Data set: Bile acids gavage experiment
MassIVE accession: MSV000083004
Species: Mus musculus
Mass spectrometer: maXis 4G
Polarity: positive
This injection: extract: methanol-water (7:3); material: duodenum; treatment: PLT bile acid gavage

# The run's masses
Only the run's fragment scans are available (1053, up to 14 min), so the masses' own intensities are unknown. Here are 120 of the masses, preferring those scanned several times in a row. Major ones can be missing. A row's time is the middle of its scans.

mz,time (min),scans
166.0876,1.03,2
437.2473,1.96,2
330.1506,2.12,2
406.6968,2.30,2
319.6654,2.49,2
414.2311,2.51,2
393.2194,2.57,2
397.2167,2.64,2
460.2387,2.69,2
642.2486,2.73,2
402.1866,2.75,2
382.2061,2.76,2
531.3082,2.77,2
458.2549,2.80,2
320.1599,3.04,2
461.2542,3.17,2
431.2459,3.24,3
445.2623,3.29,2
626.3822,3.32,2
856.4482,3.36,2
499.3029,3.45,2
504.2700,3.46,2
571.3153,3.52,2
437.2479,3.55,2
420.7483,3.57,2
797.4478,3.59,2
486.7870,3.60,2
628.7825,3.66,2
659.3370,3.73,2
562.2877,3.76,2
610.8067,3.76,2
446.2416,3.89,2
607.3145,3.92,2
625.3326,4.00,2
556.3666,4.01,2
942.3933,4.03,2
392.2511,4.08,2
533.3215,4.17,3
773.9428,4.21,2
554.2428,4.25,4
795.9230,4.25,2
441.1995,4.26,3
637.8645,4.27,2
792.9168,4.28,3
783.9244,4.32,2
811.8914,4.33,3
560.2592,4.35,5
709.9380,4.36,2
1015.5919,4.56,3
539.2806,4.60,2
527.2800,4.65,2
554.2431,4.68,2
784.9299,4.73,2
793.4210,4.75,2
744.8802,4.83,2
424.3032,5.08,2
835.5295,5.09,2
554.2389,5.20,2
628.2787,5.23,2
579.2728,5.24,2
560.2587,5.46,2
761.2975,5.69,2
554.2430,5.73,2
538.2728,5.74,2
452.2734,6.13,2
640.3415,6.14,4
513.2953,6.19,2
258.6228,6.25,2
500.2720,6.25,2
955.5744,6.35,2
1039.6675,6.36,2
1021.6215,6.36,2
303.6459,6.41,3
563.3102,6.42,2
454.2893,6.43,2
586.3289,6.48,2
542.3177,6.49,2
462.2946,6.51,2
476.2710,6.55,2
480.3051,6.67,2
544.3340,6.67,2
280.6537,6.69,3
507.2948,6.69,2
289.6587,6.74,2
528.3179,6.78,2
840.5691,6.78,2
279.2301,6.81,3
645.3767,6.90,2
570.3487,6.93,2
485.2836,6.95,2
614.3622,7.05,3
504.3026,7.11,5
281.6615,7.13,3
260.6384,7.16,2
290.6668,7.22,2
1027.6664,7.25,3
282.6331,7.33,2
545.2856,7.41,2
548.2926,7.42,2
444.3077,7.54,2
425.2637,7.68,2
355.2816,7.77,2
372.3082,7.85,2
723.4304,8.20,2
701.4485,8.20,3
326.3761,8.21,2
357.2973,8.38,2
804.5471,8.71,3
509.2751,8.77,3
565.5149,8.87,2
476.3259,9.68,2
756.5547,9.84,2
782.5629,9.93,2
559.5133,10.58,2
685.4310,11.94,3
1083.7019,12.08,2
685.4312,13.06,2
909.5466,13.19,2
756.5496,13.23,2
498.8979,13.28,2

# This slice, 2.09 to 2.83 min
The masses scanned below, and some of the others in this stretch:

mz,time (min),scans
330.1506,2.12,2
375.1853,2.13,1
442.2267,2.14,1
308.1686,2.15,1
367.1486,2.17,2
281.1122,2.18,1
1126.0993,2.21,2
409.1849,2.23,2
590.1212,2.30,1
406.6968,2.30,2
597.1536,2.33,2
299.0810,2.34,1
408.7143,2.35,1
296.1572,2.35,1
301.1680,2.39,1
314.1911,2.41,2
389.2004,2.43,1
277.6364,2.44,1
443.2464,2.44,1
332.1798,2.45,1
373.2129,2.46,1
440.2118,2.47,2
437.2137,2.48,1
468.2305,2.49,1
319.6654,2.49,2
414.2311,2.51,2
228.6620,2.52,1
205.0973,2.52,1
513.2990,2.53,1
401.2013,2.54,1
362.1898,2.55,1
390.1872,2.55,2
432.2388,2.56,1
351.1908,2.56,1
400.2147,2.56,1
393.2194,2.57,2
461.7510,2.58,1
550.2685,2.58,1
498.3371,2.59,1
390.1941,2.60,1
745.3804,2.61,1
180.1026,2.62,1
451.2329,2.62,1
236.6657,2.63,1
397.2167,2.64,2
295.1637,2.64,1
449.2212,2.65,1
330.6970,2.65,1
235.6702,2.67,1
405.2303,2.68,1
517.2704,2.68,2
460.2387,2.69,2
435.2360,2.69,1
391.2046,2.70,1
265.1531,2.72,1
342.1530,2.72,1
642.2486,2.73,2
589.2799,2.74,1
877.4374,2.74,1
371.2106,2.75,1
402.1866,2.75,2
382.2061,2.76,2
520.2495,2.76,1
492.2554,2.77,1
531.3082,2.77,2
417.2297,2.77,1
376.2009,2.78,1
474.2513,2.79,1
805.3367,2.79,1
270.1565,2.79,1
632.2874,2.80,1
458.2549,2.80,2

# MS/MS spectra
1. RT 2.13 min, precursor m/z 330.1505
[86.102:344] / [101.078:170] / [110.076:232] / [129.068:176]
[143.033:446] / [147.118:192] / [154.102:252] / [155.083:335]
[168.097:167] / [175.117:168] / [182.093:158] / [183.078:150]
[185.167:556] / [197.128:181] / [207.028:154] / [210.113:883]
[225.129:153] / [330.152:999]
Ion formula C13H25NNaO7+; adduct and structure open. This ion alone may not settle the call.

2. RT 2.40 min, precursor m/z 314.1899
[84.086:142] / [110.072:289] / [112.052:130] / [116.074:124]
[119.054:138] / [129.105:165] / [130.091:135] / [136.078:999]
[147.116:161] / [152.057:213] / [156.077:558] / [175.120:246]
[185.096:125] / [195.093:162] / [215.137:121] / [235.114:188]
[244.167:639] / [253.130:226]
Fragments with one fitting formula: 147.116 C11H15+. No formula scored well. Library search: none.

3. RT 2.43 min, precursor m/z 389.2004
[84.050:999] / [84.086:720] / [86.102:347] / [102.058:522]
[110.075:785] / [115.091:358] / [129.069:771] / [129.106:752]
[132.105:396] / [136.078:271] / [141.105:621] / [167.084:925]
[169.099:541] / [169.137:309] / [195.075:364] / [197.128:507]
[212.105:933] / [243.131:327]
Ion formula probably C16H29N4O7+. Much of the strong signal is not assigned to this ion.

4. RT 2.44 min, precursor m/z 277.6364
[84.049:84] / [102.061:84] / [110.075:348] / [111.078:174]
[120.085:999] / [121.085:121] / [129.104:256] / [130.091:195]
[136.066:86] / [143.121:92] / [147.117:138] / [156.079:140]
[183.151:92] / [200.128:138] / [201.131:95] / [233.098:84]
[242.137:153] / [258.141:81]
No formula scored well. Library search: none.

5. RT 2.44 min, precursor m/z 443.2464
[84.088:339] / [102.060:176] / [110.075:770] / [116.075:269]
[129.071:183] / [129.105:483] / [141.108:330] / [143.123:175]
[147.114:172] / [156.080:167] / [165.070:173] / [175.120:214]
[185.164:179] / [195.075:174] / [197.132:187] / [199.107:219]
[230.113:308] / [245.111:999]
Fragments with one fitting formula: 156.080 C11H10N+, 129.071 C10H9+. No formula scored well. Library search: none.

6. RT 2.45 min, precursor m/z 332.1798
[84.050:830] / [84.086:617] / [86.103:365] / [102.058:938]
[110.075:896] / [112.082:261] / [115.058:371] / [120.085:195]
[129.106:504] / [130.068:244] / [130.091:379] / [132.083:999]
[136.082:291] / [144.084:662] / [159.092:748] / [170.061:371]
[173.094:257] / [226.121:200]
Ion formula probably C14H26N3O6+. This scan alone may not settle the call. Much of the strong signal is not assigned to this ion.

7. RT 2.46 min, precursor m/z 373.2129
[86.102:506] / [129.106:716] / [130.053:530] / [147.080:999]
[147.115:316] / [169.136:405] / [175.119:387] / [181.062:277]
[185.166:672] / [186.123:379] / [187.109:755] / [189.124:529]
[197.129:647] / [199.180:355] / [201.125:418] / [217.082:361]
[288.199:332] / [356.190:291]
Ion formula probably C18H33N2O4S+.
Peaks:
- 130.053 = C8H6N2+•
- 147.080 = C10H11O+
- 181.062 = C8H9N2O3+
- 185.166 = C10H21N2O+
- 187.109 = C8H15N2O3+
- 189.124 = C8H17N2O3+
- 197.129 = C10H17N2O2+
- 199.180 = C11H23N2O+
- 288.199 = C15H30NO2S+ (C3H3NO2 lost)
- 356.190 = C18H30NO4S+ (NH3 lost)

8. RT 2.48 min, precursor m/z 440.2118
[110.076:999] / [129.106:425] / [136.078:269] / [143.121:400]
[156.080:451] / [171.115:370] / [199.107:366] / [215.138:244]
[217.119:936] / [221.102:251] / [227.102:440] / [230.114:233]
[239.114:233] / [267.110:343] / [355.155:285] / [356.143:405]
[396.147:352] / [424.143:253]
No formula scored well. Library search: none.

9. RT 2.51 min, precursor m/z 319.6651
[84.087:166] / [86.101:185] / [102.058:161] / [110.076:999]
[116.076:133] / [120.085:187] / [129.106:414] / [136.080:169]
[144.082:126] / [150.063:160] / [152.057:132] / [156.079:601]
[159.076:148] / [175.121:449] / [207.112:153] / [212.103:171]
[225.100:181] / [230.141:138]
No formula scored well. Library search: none.

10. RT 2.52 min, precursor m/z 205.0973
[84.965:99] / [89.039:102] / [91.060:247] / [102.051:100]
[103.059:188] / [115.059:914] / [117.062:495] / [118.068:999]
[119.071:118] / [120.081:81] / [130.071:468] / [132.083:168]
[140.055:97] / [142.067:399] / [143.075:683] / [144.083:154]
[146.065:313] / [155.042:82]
Ion formula probably C11H13N2O2+. This scan alone may not settle the call. Much of the strong signal is not assigned to this ion.

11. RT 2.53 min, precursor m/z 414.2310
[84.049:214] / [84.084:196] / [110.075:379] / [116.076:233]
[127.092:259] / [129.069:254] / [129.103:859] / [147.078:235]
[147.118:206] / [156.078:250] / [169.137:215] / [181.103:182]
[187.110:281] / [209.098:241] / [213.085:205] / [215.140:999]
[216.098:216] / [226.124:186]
Ion formula probably C18H32N5O6+. This scan alone may not settle the call.
Peaks:
- 129.069 = C10H9+
- 129.103 = C6H13N2O+
- 187.110 = C11H13N3+•
- 209.098 = C15H13O+
- 213.085 = C7H11N5O3+•
- 215.140 = C10H19N2O3+
- 216.098 = C8H14N3O4+
- 226.124 = C15H16NO+

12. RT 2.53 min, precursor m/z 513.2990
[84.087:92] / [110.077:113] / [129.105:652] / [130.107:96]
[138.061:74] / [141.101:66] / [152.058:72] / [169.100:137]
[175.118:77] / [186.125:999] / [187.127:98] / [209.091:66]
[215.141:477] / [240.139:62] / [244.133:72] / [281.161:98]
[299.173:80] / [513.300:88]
C23H41N6O7+; most likely C23H40N6O7 as [M+H]+. No structure assigned.
Peaks:
- 175.118 = C6H15N4O2+
- 186.125 = C8H16N3O2+
- 209.091 = C10H13N2O3+
- 215.141 = C10H19N2O3+
- 240.139 = C16H18NO+
- 244.133 = C15H18NO2+
- 299.173 = C13H23N4O4+
- 513.300 = C23H41N6O7+ precursor
Chance of each structure for C23H40N6O7 [M+H]+:
- 0.13 CC(=O)NC(C)C(=O)NCC(=O)NC(CCCCN)C(=O)N1CCCC1C(=O)NC(C(=O)O)C(C)C (in silico)
- 0.87 something else

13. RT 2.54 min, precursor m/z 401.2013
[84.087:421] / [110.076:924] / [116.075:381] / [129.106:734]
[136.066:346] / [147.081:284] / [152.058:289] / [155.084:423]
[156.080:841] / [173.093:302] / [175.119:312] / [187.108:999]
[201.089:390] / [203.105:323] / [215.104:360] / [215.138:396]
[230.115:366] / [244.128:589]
Fragments with one fitting formula: 156.080 C11H10N+. No formula scored well. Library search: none.

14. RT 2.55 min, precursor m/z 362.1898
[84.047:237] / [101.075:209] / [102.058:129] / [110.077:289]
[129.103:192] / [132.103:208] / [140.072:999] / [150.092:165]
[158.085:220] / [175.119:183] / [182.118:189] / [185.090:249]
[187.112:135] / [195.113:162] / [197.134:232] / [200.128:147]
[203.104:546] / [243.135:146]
Ion formula C15H28N3O7+; adduct and structure open. This scan alone may not settle the call.

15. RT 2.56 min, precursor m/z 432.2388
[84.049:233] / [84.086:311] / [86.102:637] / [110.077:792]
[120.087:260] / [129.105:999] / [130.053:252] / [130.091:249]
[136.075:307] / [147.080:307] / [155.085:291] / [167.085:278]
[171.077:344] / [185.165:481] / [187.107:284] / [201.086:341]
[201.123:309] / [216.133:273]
Fragments with one fitting formula: 155.085 C12H11+. No formula scored well. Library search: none.

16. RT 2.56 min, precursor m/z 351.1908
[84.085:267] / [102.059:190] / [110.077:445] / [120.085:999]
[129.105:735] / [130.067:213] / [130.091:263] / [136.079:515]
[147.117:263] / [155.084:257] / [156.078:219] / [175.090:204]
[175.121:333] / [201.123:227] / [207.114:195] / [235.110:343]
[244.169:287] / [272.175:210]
Fragments with one fitting formula: 147.117 C11H15+. No formula scored well. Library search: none.

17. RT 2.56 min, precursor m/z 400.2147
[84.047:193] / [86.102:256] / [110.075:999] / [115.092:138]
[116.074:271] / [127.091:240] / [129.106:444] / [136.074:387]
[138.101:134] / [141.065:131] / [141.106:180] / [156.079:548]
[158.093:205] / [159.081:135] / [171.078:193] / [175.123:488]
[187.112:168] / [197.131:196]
Fragments with one fitting formula: 141.065 C6H9N2O2+. No formula scored well. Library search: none.

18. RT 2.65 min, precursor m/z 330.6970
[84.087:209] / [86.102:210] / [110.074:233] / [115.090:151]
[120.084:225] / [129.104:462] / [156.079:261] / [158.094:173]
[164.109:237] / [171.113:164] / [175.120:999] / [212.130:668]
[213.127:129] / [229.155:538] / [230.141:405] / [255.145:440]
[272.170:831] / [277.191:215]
No formula scored well. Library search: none.

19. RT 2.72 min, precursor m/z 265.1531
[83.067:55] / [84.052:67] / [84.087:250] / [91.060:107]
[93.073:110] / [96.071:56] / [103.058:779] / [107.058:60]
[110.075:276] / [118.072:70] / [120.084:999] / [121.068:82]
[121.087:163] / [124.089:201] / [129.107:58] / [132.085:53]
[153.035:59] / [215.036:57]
C14H21N2O3+; most likely C14H20N2O3 as [M+H]+. No structure assigned. Much of the strong signal is not assigned to this ion.

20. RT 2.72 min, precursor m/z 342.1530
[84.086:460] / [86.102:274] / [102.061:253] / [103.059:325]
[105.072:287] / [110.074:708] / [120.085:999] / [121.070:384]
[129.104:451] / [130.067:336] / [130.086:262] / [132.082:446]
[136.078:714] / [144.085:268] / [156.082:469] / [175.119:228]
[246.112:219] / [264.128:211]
Fragments with one fitting formula: 156.082 C11H10N+, 132.082 C9H10N+. No formula scored well. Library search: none.

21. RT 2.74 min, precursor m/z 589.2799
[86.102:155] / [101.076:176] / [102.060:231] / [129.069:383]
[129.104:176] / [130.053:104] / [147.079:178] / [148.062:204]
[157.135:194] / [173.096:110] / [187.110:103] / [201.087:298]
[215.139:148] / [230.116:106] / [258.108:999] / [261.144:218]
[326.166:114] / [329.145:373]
C24H41N6O11+; most likely C24H40N6O11 as [M+H]+. No structure assigned.
Peaks:
- 129.069 = C10H9+
- 130.053 = C8H6N2+•
- 147.079 = C8H9N3+•
- 148.062 = C6H6N5+
- 157.135 = C8H17N2O+
- 173.096 = C12H13O+
- 187.110 = C11H13N3+•
- 215.139 = C10H19N2O3+
- 258.108 = C10H16N3O5+
- 326.166 = C10H24N5O7+

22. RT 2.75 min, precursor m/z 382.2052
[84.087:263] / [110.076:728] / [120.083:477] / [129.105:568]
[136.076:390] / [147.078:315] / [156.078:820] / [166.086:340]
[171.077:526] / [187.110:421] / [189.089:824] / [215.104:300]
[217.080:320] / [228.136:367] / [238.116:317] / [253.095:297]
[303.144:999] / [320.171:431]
Fragments with one fitting formula: 136.076 C8H10NO+. Commonly read as 136.076 (tyrosine immonium), though other structures fit. No formula scored well. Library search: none.

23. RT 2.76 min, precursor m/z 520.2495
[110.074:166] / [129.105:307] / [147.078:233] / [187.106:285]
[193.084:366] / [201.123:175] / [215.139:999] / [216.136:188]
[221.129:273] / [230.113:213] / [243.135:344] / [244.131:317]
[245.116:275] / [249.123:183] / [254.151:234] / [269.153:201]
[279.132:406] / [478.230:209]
No formula scored well. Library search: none.

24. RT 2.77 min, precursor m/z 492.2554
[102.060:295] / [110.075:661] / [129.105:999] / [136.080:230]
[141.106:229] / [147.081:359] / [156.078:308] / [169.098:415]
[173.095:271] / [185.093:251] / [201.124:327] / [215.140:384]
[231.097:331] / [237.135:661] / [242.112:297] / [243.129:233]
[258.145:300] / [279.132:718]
No formula scored well. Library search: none.

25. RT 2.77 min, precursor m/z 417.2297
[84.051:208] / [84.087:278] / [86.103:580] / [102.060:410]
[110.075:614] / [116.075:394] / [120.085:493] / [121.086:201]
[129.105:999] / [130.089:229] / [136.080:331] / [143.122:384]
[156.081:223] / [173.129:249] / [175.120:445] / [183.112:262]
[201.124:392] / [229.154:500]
Fragments with one fitting formula: 156.081 C11H10N+. No formula scored well. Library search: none.

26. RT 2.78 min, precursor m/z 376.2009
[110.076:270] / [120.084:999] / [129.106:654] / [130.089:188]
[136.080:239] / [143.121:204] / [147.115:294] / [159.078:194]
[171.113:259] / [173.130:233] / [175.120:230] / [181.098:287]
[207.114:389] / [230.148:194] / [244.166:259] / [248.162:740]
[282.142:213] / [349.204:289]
No formula scored well. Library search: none.

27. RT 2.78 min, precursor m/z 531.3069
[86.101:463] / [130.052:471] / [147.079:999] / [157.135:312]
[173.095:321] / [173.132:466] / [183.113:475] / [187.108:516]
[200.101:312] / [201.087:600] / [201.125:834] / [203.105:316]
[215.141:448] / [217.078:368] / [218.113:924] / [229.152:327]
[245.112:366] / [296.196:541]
Fragments with one fitting formula: 157.135 C8H17N2O+. No formula scored well. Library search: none.

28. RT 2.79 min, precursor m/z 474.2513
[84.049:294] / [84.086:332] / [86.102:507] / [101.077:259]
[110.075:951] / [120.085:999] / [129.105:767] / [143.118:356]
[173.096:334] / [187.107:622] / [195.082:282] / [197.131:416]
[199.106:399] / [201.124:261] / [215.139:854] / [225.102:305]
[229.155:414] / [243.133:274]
Ion formula probably C20H36N5O8+. The call may need more than this one scan.
Peaks:
- 143.118 = C7H15N2O+
- 173.096 = C12H13O+
- 195.082 = C14H11O+
- 199.106 = C7H13N5O2+•
- 201.124 = C9H17N2O3+
- 215.139 = C10H19N2O3+
- 225.102 = C14H13N2O+
- 229.155 = C11H21N2O3+

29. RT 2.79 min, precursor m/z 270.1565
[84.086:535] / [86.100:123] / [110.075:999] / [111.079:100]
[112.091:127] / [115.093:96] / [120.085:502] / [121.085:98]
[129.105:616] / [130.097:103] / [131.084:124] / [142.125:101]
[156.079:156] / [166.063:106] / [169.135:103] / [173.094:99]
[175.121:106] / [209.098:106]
Fragments with one fitting formula: 130.097 C5H12N3O+, 121.085 C5H13O3+. No formula scored well. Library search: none.

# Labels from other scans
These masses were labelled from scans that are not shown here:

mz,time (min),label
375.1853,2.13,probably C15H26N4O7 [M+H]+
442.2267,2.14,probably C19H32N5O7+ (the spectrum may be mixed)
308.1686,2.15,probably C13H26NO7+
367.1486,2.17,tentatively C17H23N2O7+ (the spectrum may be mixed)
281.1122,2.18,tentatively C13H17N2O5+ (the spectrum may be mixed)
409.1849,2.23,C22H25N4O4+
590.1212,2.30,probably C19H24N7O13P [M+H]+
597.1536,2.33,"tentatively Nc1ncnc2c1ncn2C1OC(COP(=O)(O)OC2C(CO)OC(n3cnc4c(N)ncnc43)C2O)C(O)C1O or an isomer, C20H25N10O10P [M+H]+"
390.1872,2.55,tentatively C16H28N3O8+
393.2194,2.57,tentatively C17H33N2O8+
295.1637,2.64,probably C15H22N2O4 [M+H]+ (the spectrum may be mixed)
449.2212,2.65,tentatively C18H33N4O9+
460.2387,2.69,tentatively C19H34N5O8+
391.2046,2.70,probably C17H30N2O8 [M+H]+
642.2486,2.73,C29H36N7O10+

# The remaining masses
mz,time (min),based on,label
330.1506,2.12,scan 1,probably C13H25NNaO7+
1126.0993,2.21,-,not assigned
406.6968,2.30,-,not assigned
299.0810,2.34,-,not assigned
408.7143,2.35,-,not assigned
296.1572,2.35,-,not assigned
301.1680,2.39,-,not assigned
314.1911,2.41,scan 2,not assigned
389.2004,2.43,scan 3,tentatively C16H29N4O7+ (the spectrum may be mixed)
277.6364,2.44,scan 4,not assigned
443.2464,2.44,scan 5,not assigned
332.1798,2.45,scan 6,tentatively C14H26N3O6+ (the spectrum may be mixed)
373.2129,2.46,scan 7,tentatively C18H33N2O4S+
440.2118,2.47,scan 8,not assigned
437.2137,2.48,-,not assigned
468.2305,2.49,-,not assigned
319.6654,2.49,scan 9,not assigned
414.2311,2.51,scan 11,tentatively C18H32N5O6+
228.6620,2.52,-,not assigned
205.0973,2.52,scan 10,tentatively C11H13N2O2+ (the spectrum may be mixed)
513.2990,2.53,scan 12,probably C23H40N6O7 [M+H]+
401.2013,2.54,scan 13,not assigned
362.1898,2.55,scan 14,probably C15H28N3O7+
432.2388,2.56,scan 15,not assigned
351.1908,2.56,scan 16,not assigned
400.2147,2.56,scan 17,not assigned
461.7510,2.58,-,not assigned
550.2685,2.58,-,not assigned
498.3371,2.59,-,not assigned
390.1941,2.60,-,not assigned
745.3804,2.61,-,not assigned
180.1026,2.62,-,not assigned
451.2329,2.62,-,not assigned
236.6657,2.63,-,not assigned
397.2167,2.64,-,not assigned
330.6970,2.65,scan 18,not assigned
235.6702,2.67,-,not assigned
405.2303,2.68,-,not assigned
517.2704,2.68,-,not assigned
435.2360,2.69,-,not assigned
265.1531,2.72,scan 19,probably C14H20N2O3 [M+H]+ (the spectrum may be mixed)
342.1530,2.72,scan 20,not assigned
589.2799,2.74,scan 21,probably C24H40N6O11 [M+H]+
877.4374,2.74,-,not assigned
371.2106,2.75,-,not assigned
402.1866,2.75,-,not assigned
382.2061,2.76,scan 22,not assigned
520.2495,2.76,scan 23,not assigned
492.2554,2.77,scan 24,not assigned
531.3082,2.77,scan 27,not assigned
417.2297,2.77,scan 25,not assigned
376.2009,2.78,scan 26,not assigned
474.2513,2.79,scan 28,tentatively C20H36N5O8+
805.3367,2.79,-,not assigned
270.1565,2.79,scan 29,not assigned
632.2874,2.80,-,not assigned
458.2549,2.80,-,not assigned